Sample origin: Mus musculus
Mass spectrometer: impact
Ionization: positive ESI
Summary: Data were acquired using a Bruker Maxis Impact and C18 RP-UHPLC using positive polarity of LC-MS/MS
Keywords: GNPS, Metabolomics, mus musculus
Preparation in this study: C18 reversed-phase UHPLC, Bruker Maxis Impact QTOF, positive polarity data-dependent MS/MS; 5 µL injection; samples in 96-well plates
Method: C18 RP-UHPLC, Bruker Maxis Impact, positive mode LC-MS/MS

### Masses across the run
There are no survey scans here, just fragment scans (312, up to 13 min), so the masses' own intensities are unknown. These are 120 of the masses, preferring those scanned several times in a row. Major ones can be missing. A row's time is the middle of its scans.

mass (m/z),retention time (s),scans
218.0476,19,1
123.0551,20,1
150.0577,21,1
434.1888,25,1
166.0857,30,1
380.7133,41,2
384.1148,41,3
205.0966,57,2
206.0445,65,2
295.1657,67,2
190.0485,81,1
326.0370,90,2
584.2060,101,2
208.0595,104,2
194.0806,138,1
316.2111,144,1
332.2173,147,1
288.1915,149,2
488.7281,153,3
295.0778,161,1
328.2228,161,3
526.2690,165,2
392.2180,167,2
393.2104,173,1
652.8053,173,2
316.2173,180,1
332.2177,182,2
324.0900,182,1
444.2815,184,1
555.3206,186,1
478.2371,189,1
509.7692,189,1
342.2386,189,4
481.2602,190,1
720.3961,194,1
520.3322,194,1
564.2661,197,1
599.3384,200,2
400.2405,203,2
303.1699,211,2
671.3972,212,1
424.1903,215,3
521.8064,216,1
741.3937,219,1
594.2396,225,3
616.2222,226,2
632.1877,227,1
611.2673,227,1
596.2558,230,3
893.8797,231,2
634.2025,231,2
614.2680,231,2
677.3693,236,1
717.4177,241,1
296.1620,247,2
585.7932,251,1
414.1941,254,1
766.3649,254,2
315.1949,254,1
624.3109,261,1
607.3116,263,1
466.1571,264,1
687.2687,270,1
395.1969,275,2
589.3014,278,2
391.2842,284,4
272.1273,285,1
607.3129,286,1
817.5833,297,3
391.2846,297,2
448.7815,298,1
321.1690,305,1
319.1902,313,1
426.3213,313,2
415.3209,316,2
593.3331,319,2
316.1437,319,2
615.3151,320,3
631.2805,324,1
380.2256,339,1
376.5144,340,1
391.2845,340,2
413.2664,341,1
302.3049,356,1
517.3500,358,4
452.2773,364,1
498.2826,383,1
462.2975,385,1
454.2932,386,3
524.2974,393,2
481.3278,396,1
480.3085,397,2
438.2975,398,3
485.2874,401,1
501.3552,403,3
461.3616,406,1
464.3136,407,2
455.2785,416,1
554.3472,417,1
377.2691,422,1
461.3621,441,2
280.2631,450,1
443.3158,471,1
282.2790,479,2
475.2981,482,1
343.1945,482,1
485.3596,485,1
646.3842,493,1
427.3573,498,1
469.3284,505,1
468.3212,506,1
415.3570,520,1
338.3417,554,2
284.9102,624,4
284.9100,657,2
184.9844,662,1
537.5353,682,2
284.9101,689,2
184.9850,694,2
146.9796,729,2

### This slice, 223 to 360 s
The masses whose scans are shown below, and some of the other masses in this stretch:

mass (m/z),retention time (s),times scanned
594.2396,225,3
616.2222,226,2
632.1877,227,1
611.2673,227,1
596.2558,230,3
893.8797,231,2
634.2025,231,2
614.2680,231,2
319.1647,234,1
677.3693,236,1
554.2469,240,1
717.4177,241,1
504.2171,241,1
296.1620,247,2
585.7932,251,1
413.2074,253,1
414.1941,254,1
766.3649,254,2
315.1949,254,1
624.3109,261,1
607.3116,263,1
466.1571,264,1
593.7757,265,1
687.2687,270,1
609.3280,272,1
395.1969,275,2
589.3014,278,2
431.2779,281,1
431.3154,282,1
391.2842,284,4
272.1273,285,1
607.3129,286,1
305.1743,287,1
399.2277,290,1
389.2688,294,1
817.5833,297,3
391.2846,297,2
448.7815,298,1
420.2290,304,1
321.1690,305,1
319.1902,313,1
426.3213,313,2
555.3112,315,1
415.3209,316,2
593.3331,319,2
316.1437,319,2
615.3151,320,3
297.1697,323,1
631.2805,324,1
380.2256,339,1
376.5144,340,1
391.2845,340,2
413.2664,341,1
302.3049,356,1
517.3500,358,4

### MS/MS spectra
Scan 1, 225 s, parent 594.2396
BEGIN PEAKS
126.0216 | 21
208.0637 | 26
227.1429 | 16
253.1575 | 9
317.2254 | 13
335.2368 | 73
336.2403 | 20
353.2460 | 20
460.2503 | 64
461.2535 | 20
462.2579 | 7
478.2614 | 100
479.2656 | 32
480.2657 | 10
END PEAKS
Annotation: C26H44NO10S2+; most likely C26H43NO10S2 as [M+H]+. No structure assigned. Likely class: Steroids and steroid derivatives.
Candidates for C26H43NO10S2 [M+H]+, with the chance of each: 0.04 CC(CCC(=O)NCCS(=O)(=O)O)C1CCC2C3C(=O)CC4CC(OS(=O)(=O)O)CCC4(C)C3CC(O)C12C (in silico); 0.03 CC(CCC(=O)NCCS(=O)(=O)O)C1CCC2C3C(OS(=O)(=O)O)CC4CC(=O)CCC4(C)C3CC(O)C12C (in silico); 0.03 CC(CCC(=O)NCCS(=O)(=O)O)C1CCC2C3C(O)CC4CC(=O)CCC4(C)C3CC(OS(=O)(=O)O)C12C (in silico); 0.90 other
Peak formulas, by exact mass: 126.0216 C2H8NO3S+; 208.0637 C7H14NO4S+; 227.1429 C16H19O+; 253.1575 C18H21O+; 317.2254 C24H29+; 335.2368 C24H31O+; 353.2460 C24H33O2+; 478.2614 C22H40NO10+

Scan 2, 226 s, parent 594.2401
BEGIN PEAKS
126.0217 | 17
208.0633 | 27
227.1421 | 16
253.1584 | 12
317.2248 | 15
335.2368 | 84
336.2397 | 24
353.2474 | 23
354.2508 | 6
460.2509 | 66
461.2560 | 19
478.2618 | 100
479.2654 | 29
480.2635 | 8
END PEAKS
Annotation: C26H44NO10S2+; most likely C26H43NO10S2 as [M+H]+. No structure assigned. Likely class: Steroids and steroid derivatives.
Candidates for C26H43NO10S2 [M+H]+, with the chance of each: 0.04 CC(CCC(=O)NCCS(=O)(=O)O)C1CCC2C3C(=O)CC4CC(OS(=O)(=O)O)CCC4(C)C3CC(O)C12C (in silico); 0.03 CC(CCC(=O)NCCS(=O)(=O)O)C1CCC2C3C(OS(=O)(=O)O)CC4CC(=O)CCC4(C)C3CC(O)C12C (in silico); 0.03 CC(CCC(=O)NCCS(=O)(=O)O)C1CCC2C3C(O)CC4CC(=O)CCC4(C)C3CC(OS(=O)(=O)O)C12C (in silico); 0.90 other
Peak formulas, by exact mass: 126.0217 C2H8NO3S+; 208.0633 C7H14NO4S+; 227.1421 C16H19O+; 253.1584 C18H21O+; 317.2248 C24H29+; 335.2368 C24H31O+; 353.2474 C24H33O2+; 460.2509 C22H38NO9+; 478.2618 C22H40NO10+

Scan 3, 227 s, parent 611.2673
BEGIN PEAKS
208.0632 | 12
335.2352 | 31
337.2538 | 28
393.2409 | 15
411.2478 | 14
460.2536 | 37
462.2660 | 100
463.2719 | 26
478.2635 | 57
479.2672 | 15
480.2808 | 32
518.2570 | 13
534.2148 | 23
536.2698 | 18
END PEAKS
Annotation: Comes out with scan 1, and together they fit one molecule, C26H43NO10S2, as [M+H]+ there and [M+NH4]+ here. The ion is then C26H47N2O10S2+.
Peak formulas, by exact mass: 208.0632 C7H14NO4S+; 337.2538 C21H37OS+; 393.2409 C18H37N2O5S+; 536.2698 C25H46NO7S2+ (loss of CHNO3)

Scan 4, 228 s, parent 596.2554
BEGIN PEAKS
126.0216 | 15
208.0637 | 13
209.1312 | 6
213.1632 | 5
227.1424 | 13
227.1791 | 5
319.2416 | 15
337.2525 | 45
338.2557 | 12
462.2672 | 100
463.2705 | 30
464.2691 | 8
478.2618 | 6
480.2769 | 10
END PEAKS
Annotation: Tentatively 3-Sulfocholyltaurine, CC(CCC(=O)NCCS(=O)(=O)O)C1CCC2C3C(O)CC4CC(OS(=O)(=O)O)CCC4(C)C3CC(O)C12C or a related isomer (C26H45NO10S2, [M+H]+). Likely class: Steroids and steroid derivatives.
Candidates for C26H45NO10S2 [M+H]+, with the chance of each: 0.40 3-Sulfocholyltaurine, CC(CCC(=O)NCCS(=O)(=O)O)C1CCC2C3C(O)CC4CC(OS(=O)(=O)O)CCC4(C)C3CC(O)C12C; 0.13 CC(CCC(=O)NCCS(=O)(=O)O)C1CCC2C3C(OS(=O)(=O)O)CC4CC(O)CCC4(C)C3CC(O)C12C; 0.06 CC(CCC(=O)NCCS(=O)(=O)O)C1CCC2C3C(OS(=O)(=O)O)C(O)C4CC(O)CCC4(C)C3CCC12C; 0.41 other
Peak formulas, by exact mass: 126.0216 C2H8NO3S+; 208.0637 C7H14NO4S+; 209.1312 C16H17+; 213.1632 C16H21+; 227.1424 C16H19O+; 227.1791 C17H23+; 319.2416 C24H31+; 337.2525 C24H33O+; 478.2618 C22H40NO10+; 480.2769 C22H42NO10+

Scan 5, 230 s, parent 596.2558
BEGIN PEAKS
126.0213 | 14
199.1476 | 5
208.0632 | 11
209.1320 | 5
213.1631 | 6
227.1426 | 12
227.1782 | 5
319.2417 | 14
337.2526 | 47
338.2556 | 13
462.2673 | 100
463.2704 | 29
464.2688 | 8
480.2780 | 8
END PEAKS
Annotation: Tentatively 3-Sulfocholyltaurine, CC(CCC(=O)NCCS(=O)(=O)O)C1CCC2C3C(O)CC4CC(OS(=O)(=O)O)CCC4(C)C3CC(O)C12C or a related isomer (C26H45NO10S2, [M+H]+). Likely class: Steroids and steroid derivatives.
Candidates for C26H45NO10S2 [M+H]+, with the chance of each: 0.40 3-Sulfocholyltaurine, CC(CCC(=O)NCCS(=O)(=O)O)C1CCC2C3C(O)CC4CC(OS(=O)(=O)O)CCC4(C)C3CC(O)C12C; 0.13 CC(CCC(=O)NCCS(=O)(=O)O)C1CCC2C3C(OS(=O)(=O)O)CC4CC(O)CCC4(C)C3CC(O)C12C; 0.06 CC(CCC(=O)NCCS(=O)(=O)O)C1CCC2C3C(OS(=O)(=O)O)C(O)C4CC(O)CCC4(C)C3CCC12C; 0.41 other
Peak formulas, by exact mass: 126.0213 C2H8NO3S+; 199.1476 C15H19+; 208.0632 C7H14NO4S+; 209.1320 C16H17+; 213.1631 C16H21+; 227.1426 C16H19O+; 227.1782 C17H23+; 319.2417 C24H31+; 337.2526 C24H33O+

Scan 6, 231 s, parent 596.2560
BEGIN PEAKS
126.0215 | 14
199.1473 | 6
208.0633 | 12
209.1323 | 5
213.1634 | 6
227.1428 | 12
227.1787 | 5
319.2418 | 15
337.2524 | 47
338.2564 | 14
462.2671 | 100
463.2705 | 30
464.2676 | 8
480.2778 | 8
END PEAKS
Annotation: Tentatively 3-Sulfocholyltaurine, CC(CCC(=O)NCCS(=O)(=O)O)C1CCC2C3C(O)CC4CC(OS(=O)(=O)O)CCC4(C)C3CC(O)C12C or a related isomer (C26H45NO10S2, [M+H]+). Likely class: Steroids and steroid derivatives.
Candidates for C26H45NO10S2 [M+H]+, with the chance of each: 0.40 3-Sulfocholyltaurine, CC(CCC(=O)NCCS(=O)(=O)O)C1CCC2C3C(O)CC4CC(OS(=O)(=O)O)CCC4(C)C3CC(O)C12C; 0.13 CC(CCC(=O)NCCS(=O)(=O)O)C1CCC2C3C(OS(=O)(=O)O)CC4CC(O)CCC4(C)C3CC(O)C12C; 0.06 CC(CCC(=O)NCCS(=O)(=O)O)C1CCC2C3C(OS(=O)(=O)O)C(O)C4CC(O)CCC4(C)C3CCC12C; 0.41 other
Peak formulas, by exact mass: 126.0215 C2H8NO3S+; 199.1473 C15H19+; 208.0633 C7H14NO4S+; 209.1323 C16H17+; 213.1634 C16H21+; 227.1428 C16H19O+; 227.1787 C17H23+; 319.2418 C24H31+; 337.2524 C24H33O+; 462.2671 C22H40NO9+; 464.2676 C22H42NO7S+

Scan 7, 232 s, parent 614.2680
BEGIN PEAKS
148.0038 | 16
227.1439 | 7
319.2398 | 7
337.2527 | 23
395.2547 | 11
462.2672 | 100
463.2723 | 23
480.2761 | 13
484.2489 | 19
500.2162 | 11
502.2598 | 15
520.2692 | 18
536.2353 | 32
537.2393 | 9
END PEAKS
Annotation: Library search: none. Ranked ion formulas (unconfirmed): C35H40N3O5S+ 0.08.

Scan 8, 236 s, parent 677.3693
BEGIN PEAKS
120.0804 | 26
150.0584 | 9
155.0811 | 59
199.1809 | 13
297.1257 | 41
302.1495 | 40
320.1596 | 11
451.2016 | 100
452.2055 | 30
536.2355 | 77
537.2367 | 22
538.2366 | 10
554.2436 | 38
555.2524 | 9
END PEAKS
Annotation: C33H53N6O7S+; most likely C33H52N6O7S as [M+H]+. No structure assigned. Likely class: Polypeptides.
Peak formulas, by exact mass: 120.0804 C8H10N+; 150.0584 C5H12NO2S+; 155.0811 C7H11N2O2+; 199.1809 C11H23N2O+; 320.1596 C16H22N3O4+; 554.2436 C30H38N2O6S+•; 555.2524 C30H39N2O6S+

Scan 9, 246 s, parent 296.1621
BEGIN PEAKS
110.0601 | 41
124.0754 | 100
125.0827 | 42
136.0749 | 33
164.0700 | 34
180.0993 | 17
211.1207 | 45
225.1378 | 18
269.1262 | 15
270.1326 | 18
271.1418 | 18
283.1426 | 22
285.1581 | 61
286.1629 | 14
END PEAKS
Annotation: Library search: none. No confident formula. Small ions: 124.0754 C7H10NO+, 110.0601 C6H8NO+.

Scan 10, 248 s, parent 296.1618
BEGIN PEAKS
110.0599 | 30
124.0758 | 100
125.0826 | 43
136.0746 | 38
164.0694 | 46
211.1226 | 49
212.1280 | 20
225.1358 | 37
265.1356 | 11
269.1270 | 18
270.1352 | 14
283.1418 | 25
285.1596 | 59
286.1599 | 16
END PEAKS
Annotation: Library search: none. No confident formula. Small ions: 124.0758 C7H10NO+, 110.0599 C6H8NO+.

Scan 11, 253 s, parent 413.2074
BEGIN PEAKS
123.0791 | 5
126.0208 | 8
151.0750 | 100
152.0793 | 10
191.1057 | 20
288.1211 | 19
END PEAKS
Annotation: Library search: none. Ranked ion formulas (unconfirmed): C23H29N2O5+ 0.72. The first would be C23H28N2O5 as [M+H]+. If C23H29N2O5+: fragments: 288.1211 C16H18NO4+, 191.1057 C12H15O2+, 151.0750 C9H11O2+.

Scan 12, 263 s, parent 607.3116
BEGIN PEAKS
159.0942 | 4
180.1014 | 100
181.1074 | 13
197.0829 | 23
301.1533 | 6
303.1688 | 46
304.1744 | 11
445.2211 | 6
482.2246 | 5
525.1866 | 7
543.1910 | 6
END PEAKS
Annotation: Best ion formula, uncertain: C33H43N4O7+. Likely class: Tetrapyrroles and derivatives.
Peak formulas, by exact mass: 180.1014 C10H14NO2+; 197.0829 C13H11NO+•; 301.1533 C17H21N2O3+; 303.1688 C17H23N2O3+

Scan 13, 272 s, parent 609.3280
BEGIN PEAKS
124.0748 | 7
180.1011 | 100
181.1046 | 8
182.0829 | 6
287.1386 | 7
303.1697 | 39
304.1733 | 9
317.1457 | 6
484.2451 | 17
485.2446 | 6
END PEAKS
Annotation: C33H45N4O7+; most likely C33H44N4O7 as [M+H]+. No structure assigned. Likely class: Tetrapyrroles and derivatives.
Peak formulas, by exact mass: 124.0748 C7H10NO+; 180.1011 C10H14NO2+; 287.1386 C16H19N2O3+; 303.1697 C17H23N2O3+; 317.1457 C12H21N4O6+; 484.2451 C31H34NO4+

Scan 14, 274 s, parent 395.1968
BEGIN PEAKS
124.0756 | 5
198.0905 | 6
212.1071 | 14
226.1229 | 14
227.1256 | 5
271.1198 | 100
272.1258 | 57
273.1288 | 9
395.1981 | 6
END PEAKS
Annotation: Best ion formula, uncertain: C23H27N2O4+. This scan alone may not settle the call.
Peak formulas, by exact mass: 124.0756 C7H10NO+; 198.0905 C13H12NO+; 212.1071 C14H14NO+; 226.1229 C15H16NO+; 271.1198 C16H17NO3+•; 395.1981 C23H27N2O4+ precursor

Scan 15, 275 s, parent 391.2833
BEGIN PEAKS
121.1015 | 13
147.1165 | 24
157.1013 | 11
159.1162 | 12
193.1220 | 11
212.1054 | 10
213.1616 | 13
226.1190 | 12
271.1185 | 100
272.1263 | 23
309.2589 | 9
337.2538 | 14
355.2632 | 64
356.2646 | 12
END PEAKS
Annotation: Composition C24H39O4+; not identified further.

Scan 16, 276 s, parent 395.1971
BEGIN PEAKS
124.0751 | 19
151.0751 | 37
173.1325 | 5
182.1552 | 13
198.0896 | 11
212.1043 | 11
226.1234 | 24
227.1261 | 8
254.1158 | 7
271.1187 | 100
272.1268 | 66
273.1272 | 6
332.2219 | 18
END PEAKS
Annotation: Best ion formula, uncertain: C23H27N2O4+.
Peak formulas, by exact mass: 124.0751 C7H10NO+; 151.0751 C9H11O2+; 173.1325 C13H17+; 212.1043 C11H16O4+•; 254.1158 C16H16NO2+; 271.1187 C16H17NO3+•; 272.1268 C16H18NO3+

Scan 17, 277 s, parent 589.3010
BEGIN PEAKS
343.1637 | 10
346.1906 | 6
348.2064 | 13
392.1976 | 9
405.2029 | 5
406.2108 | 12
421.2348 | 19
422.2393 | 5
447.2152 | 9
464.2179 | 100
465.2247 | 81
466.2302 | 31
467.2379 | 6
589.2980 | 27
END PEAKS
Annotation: C33H41N4O6+; most likely C33H40N4O6 as [M+H]+. No structure assigned. Likely class: Tetrapyrroles and derivatives.
Candidates for C33H40N4O6 [M+H]+, with the chance of each: 0.13 CC=C1C(=CC2=NC(=Cc3[nH]c(CC4NC(=O)C(CC)=C4C)c(C)c3CCC(=O)O)C(CCC(=O)O)=C2C)NC(=O)C1C (in silico); 0.87 other
Peak formulas, by exact mass: 343.1637 C19H23N2O4+; 346.1906 C22H24N3O+; 348.2064 C22H26N3O+; 406.2108 C24H28N3O3+; 447.2152 C28H31O5+; 464.2179 C26H30N3O5+; 465.2247 C28H33O6+; 589.2980 C33H41N4O6+ precursor

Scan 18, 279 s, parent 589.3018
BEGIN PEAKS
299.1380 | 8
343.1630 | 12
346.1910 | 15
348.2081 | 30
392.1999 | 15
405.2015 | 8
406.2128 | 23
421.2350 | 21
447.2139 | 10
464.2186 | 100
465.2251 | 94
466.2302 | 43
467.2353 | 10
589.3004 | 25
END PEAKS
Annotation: C33H41N4O6+; most likely C33H40N4O6 as [M+H]+. No structure assigned. Likely class: Tetrapyrroles and derivatives.
Candidates for C33H40N4O6 [M+H]+, with the chance of each: 0.13 CC=C1C(=CC2=NC(=Cc3[nH]c(CC4NC(=O)C(CC)=C4C)c(C)c3CCC(=O)O)C(CCC(=O)O)=C2C)NC(=O)C1C (in silico); 0.87 other
Peak formulas, by exact mass: 299.1380 C17H19N2O3+; 343.1630 C19H23N2O4+; 346.1910 C22H24N3O+; 348.2081 C24H28O2+•; 392.1999 C28H26NO+; 405.2015 C21H29N2O6+; 421.2350 C27H33O4+; 465.2251 C28H33O6+; 589.3004 C33H41N4O6+ precursor

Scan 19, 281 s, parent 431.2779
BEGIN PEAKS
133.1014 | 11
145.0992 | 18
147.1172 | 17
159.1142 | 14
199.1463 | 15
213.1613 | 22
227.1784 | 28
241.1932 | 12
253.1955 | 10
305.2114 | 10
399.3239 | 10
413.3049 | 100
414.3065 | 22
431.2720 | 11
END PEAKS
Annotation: Best ion formula, uncertain: C24H40NaO5+.

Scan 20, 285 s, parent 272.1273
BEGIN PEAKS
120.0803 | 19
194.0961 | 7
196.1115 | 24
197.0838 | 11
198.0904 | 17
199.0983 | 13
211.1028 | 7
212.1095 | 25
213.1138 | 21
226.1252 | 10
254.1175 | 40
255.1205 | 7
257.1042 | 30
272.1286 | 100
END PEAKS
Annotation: C16H18NO3+; most likely C16H17NO3 as [M+H]+. No structure assigned.
Peak formulas, by exact mass: 120.0803 C8H10N+; 194.0961 C14H12N+ (loss of C2H6O3); 196.1115 C14H14N+ (loss of C2H4O3); 197.0838 C13H11NO+•; 198.0904 C13H12NO+ (loss of C3H6O2); 199.0983 C13H13NO+•; 213.1138 C14H15NO+•; 254.1175 C16H16NO2+ (loss of H2O); 257.1042 C15H15NO3+•; 272.1286 C16H18NO3+ precursor

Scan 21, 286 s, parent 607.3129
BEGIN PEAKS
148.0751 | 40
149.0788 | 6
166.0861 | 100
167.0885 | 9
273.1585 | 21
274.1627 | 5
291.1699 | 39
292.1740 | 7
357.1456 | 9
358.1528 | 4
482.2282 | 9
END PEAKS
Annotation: C33H43N4O7+; most likely C33H42N4O7 as [M+H]+. No structure assigned. Likely class: Tetrapyrroles and derivatives.
Peak formulas, by exact mass: 148.0751 C9H10NO+; 166.0861 C9H12NO2+; 273.1585 C16H21N2O2+; 291.1699 C16H23N2O3+; 358.1528 C22H20N3O2+; 482.2282 C26H32N3O6+

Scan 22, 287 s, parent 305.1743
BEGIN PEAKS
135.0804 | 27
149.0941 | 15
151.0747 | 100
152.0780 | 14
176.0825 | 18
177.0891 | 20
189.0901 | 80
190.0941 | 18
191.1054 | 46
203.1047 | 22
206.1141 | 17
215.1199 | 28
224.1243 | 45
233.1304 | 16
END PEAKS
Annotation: Composition C18H25O4+; not identified further. This scan alone may not settle the call.
Candidates for C18H24O4 [M+H]+, with the chance of each: 0.04 CCC(C1CCc2cc(OC)ccc2C1=O)C(C)(C)C(=O)O; 0.03 CCCCCCC(=CC1=C(C)C(=O)C(C)=C(C)C1=O)C(=O)O; 0.03 CCCCC(=CC1=C(C)C(=O)C(C)=C(C)C1=O)C(=O)COC; 0.90 other
Peak formulas, by exact mass: 135.0804 C9H11O+; 151.0747 C9H11O2+; 176.0825 C11H12O2+•; 189.0901 C12H13O2+; 191.1054 C12H15O2+

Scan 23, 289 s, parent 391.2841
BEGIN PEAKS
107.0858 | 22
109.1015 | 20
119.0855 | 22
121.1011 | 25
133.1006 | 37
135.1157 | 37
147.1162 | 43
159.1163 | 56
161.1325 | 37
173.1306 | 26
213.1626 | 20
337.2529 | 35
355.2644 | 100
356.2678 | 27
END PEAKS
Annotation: C24H39O4+; most likely C24H38O4 as [M+H]+. No structure assigned. Likely class: Steroids and steroid derivatives.
Candidates, with the chance of each: 0.16 CC(CCC(=O)O)C1CCC2C3CC(=O)C4CC(O)CCC4(C)C3CCC12C as [M+H]+; 0.06 3beta,7beta-Dihydroxychol-5-en-24-oic Acid, CC(CCC(=O)O)C1CCC2C3C(O)C=C4CC(O)CCC4(C)C3CCC12C as [M+H]+; 0.04 Muricholic acid, CC(CCC(=O)O)C1CCC2C3C(O)C(O)C4CC(O)CCC4(C)C3CCC12C as [M+H-H2O]+; 0.04 12alpha-hydroxy-3-oxo-5beta-cholan-24-oate, CC(CCC(=O)O)C1CCC2C3CCC4CC(=O)CCC4(C)C3CC(O)C12C as [M+H]+; 0.70 other
Peak formulas, by exact mass: 107.0858 C8H11+; 109.1015 C8H13+; 119.0855 C9H11+; 121.1011 C9H13+; 133.1006 C10H13+; 135.1157 C10H15+; 147.1162 C11H15+; 159.1163 C12H15+; 161.1325 C12H17+; 213.1626 C16H21+; 337.2529 C24H33O+ (loss of 3 H2O)

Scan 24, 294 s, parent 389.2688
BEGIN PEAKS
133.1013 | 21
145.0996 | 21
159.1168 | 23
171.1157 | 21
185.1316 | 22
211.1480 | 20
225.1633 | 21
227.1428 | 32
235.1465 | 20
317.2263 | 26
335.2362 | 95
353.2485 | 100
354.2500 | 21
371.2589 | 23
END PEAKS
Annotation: Composition C24H37O4+; not identified further. Likely class: Steroids and steroid derivatives.
Peak formulas, by exact mass: 133.1013 C10H13+; 159.1168 C12H15+; 171.1157 C13H15+; 185.1316 C14H17+; 211.1480 C16H19+; 225.1633 C17H21+; 227.1428 C16H19O+; 317.2263 C24H29+; 335.2362 C24H31O+ (loss of 3 H2O)

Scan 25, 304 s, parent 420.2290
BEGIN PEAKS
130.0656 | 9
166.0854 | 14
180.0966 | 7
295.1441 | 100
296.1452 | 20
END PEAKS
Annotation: Best ion formula, uncertain: C25H30N3O3+.
Peak formulas, by exact mass: 130.0656 C9H8N+; 166.0854 C9H12NO2+; 295.1441 C18H19N2O2+

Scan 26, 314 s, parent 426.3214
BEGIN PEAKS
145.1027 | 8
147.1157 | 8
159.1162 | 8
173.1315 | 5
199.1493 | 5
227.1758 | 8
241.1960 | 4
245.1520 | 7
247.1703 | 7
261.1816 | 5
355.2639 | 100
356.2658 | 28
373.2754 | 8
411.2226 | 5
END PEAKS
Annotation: Composition C24H44NO5+; not identified further. This scan alone may not settle the call.

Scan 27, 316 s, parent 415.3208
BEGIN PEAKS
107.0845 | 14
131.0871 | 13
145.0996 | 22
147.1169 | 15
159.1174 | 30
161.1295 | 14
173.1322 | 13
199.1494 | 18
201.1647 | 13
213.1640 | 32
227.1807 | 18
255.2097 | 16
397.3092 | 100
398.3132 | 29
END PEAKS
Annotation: Composition C27H43O3+; not identified further. Likely class: Steroids and steroid derivatives. This scan alone may not settle the call.
Candidates for C27H46O5 [M+H-2H2O]+, with the chance of each: 0.13 trihydroxycholestanoic acid, CC(CCCC(C)C1CCC2C3C(O)CC4CC(O)CCC4(C)C3CC(O)C12C)C(=O)O; 0.87 other
Peak formulas, by exact mass: 107.0845 C8H11+; 147.1169 C11H15+; 159.1174 C12H15+; 173.1322 C13H17+; 213.1640 C16H21+; 255.2097 C19H27+; 397.3092 C27H41O2+ (loss of H2O)

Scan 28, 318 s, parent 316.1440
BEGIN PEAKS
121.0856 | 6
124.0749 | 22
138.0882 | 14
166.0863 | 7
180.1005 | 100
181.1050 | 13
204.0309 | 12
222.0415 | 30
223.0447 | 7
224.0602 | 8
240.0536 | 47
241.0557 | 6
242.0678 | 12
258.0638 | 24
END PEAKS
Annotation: Likely calcium adduct ion: CaC13H26NO5+.

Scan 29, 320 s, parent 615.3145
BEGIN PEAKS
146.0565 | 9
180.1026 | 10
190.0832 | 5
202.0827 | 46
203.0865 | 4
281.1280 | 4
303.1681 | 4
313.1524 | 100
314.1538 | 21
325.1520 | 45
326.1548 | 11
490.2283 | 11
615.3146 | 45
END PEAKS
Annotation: [M+Na]+ of C33H44N4O6, probably Urobilinogen, CCC1=C(C)C(Cc2[nH]c(Cc3[nH]c(CC4NC(=O)C(C)=C4CC)c(C)c3CCC(=O)O)c(CCC(=O)O)c2C)NC1=O. Likely class: Tetrapyrroles and derivatives.
Candidates for C33H44N4O6 [M+Na]+, with the chance of each: 0.71 Urobilinogen, CCC1=C(C)C(Cc2[nH]c(Cc3[nH]c(CC4NC(=O)C(C)=C4CC)c(C)c3CCC(=O)O)c(CCC(=O)O)c2C)NC1=O; 0.08 CCC1=C(C)C(Cc2[nH]c(Cc3[nH]c(CC4NC(=O)C(CC)=C4C)c(C)c3CCC(=O)O)c(CCC(=O)O)c2C)NC1=O; 0.21 other
Peak formulas, by exact mass: 190.0832 C9H13NNaO2+; 202.0827 C10H13NNaO2+; 281.1280 C17H17N2O2+; 325.1520 C17H22N2NaO3+; 490.2283 C26H33N3NaO5+; 615.3146 C33H44N4NaO6+ precursor

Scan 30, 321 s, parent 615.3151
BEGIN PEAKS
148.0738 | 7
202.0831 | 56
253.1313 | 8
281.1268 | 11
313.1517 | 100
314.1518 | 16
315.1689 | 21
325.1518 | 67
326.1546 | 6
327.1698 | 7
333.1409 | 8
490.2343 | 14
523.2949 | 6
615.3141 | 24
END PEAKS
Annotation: [M+Na]+ of C33H44N4O6, probably Urobilinogen, CCC1=C(C)C(Cc2[nH]c(Cc3[nH]c(CC4NC(=O)C(C)=C4CC)c(C)c3CCC(=O)O)c(CCC(=O)O)c2C)NC1=O. Likely class: Tetrapyrroles and derivatives.
Candidates for C33H44N4O6 [M+Na]+, with the chance of each: 0.70 Urobilinogen, CCC1=C(C)C(Cc2[nH]c(Cc3[nH]c(CC4NC(=O)C(C)=C4CC)c(C)c3CCC(=O)O)c(CCC(=O)O)c2C)NC1=O; 0.08 CCC1=C(C)C(Cc2[nH]c(Cc3[nH]c(CC4NC(=O)C(CC)=C4C)c(C)c3CCC(=O)O)c(CCC(=O)O)c2C)NC1=O; 0.22 other
Peak formulas, by exact mass: 202.0831 C10H13NNaO2+; 253.1313 C14H18N2NaO+; 281.1268 C17H17N2O2+; 313.1517 C16H22N2NaO3+; 315.1689 C18H23N2O3+; 325.1518 C17H22N2NaO3+; 333.1409 C15H22N2NaO5+; 615.3141 C33H44N4NaO6+ precursor

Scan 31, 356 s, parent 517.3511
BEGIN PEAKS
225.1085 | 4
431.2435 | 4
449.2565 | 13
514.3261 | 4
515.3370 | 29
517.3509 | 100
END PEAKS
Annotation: Best ion formula, uncertain: C29H50NaO6+. This scan alone may not settle the call.

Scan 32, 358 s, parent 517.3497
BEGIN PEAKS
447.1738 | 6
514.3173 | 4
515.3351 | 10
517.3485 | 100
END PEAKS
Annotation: Best ion formula, uncertain: C29H50NaO6+. This scan alone may not settle the call.

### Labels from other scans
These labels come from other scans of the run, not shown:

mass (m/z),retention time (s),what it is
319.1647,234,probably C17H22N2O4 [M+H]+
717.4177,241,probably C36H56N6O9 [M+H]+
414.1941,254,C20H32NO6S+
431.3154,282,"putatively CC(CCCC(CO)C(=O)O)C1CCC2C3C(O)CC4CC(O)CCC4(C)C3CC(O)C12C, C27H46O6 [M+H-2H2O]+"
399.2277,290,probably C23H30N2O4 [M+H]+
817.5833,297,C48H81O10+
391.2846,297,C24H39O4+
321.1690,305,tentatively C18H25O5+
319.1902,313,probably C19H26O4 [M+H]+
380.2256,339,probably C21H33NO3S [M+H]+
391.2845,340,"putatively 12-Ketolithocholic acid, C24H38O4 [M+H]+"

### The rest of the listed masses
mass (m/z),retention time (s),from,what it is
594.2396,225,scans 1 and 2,probably C26H43NO10S2 [M+H]+
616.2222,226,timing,probably [M+Na]+ of the molecule that gives 594.2396 (C26H43NO10S2)
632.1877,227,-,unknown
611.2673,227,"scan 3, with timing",probably [M+NH4]+ of the molecule that gives 594.2396 (C26H43NO10S2)
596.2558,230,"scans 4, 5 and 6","tentatively 3-Sulfocholyltaurine or an isomer, C26H45NO10S2 [M+H]+"
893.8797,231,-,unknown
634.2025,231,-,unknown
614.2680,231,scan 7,unknown
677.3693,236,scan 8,probably C33H52N6O7S [M+H]+
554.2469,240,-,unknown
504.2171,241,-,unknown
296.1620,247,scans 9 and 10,unknown
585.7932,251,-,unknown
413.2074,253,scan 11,unknown
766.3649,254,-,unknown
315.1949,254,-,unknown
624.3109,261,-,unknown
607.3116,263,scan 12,tentatively C33H43N4O7+
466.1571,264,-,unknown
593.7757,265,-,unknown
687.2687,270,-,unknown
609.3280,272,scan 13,probably C33H44N4O7 [M+H]+
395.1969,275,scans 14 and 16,tentatively C23H27N2O4+
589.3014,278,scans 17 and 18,probably C33H40N4O6 [M+H]+
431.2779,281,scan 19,tentatively C24H40NaO5+
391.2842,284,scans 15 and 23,probably C24H38O4 [M+H]+
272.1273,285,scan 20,probably C16H17NO3 [M+H]+
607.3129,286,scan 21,probably C33H42N4O7 [M+H]+
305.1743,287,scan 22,probably C18H25O4+
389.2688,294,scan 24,C24H37O4+
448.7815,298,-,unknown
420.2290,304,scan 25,tentatively C25H30N3O3+
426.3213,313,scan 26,probably C24H44NO5+
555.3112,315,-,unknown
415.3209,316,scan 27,probably C27H43O3+
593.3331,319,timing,probably [M+H]+ of the molecule that gives 615.3151 (likely Urobilinogen)
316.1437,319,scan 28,probably a calcium adduct ion
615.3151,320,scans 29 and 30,"likely Urobilinogen, C33H44N4O6 [M+Na]+"
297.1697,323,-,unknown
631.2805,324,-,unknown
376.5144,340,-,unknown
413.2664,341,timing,probably [M+Na]+ of the molecule that gives 391.2845 (putatively 12-Ketolithocholic acid)
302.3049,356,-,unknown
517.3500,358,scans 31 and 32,tentatively C29H50NaO6+

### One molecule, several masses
- At 225 s, 3 masses probably come from one molecule, C26H43NO10S2: 594.2396 [M+H]+, 616.2222 [M+Na]+ and 611.2673 [M+NH4]+.
- At 320 s, 2 masses probably come from one molecule, likely Urobilinogen (C33H44N4O6): 615.3151 [M+Na]+ and 593.3331 [M+H]+.
- At 340 s, 2 masses probably come from one molecule, putatively 12-Ketolithocholic acid (C24H38O4): 391.2845 [M+H]+ and 413.2664 [M+Na]+.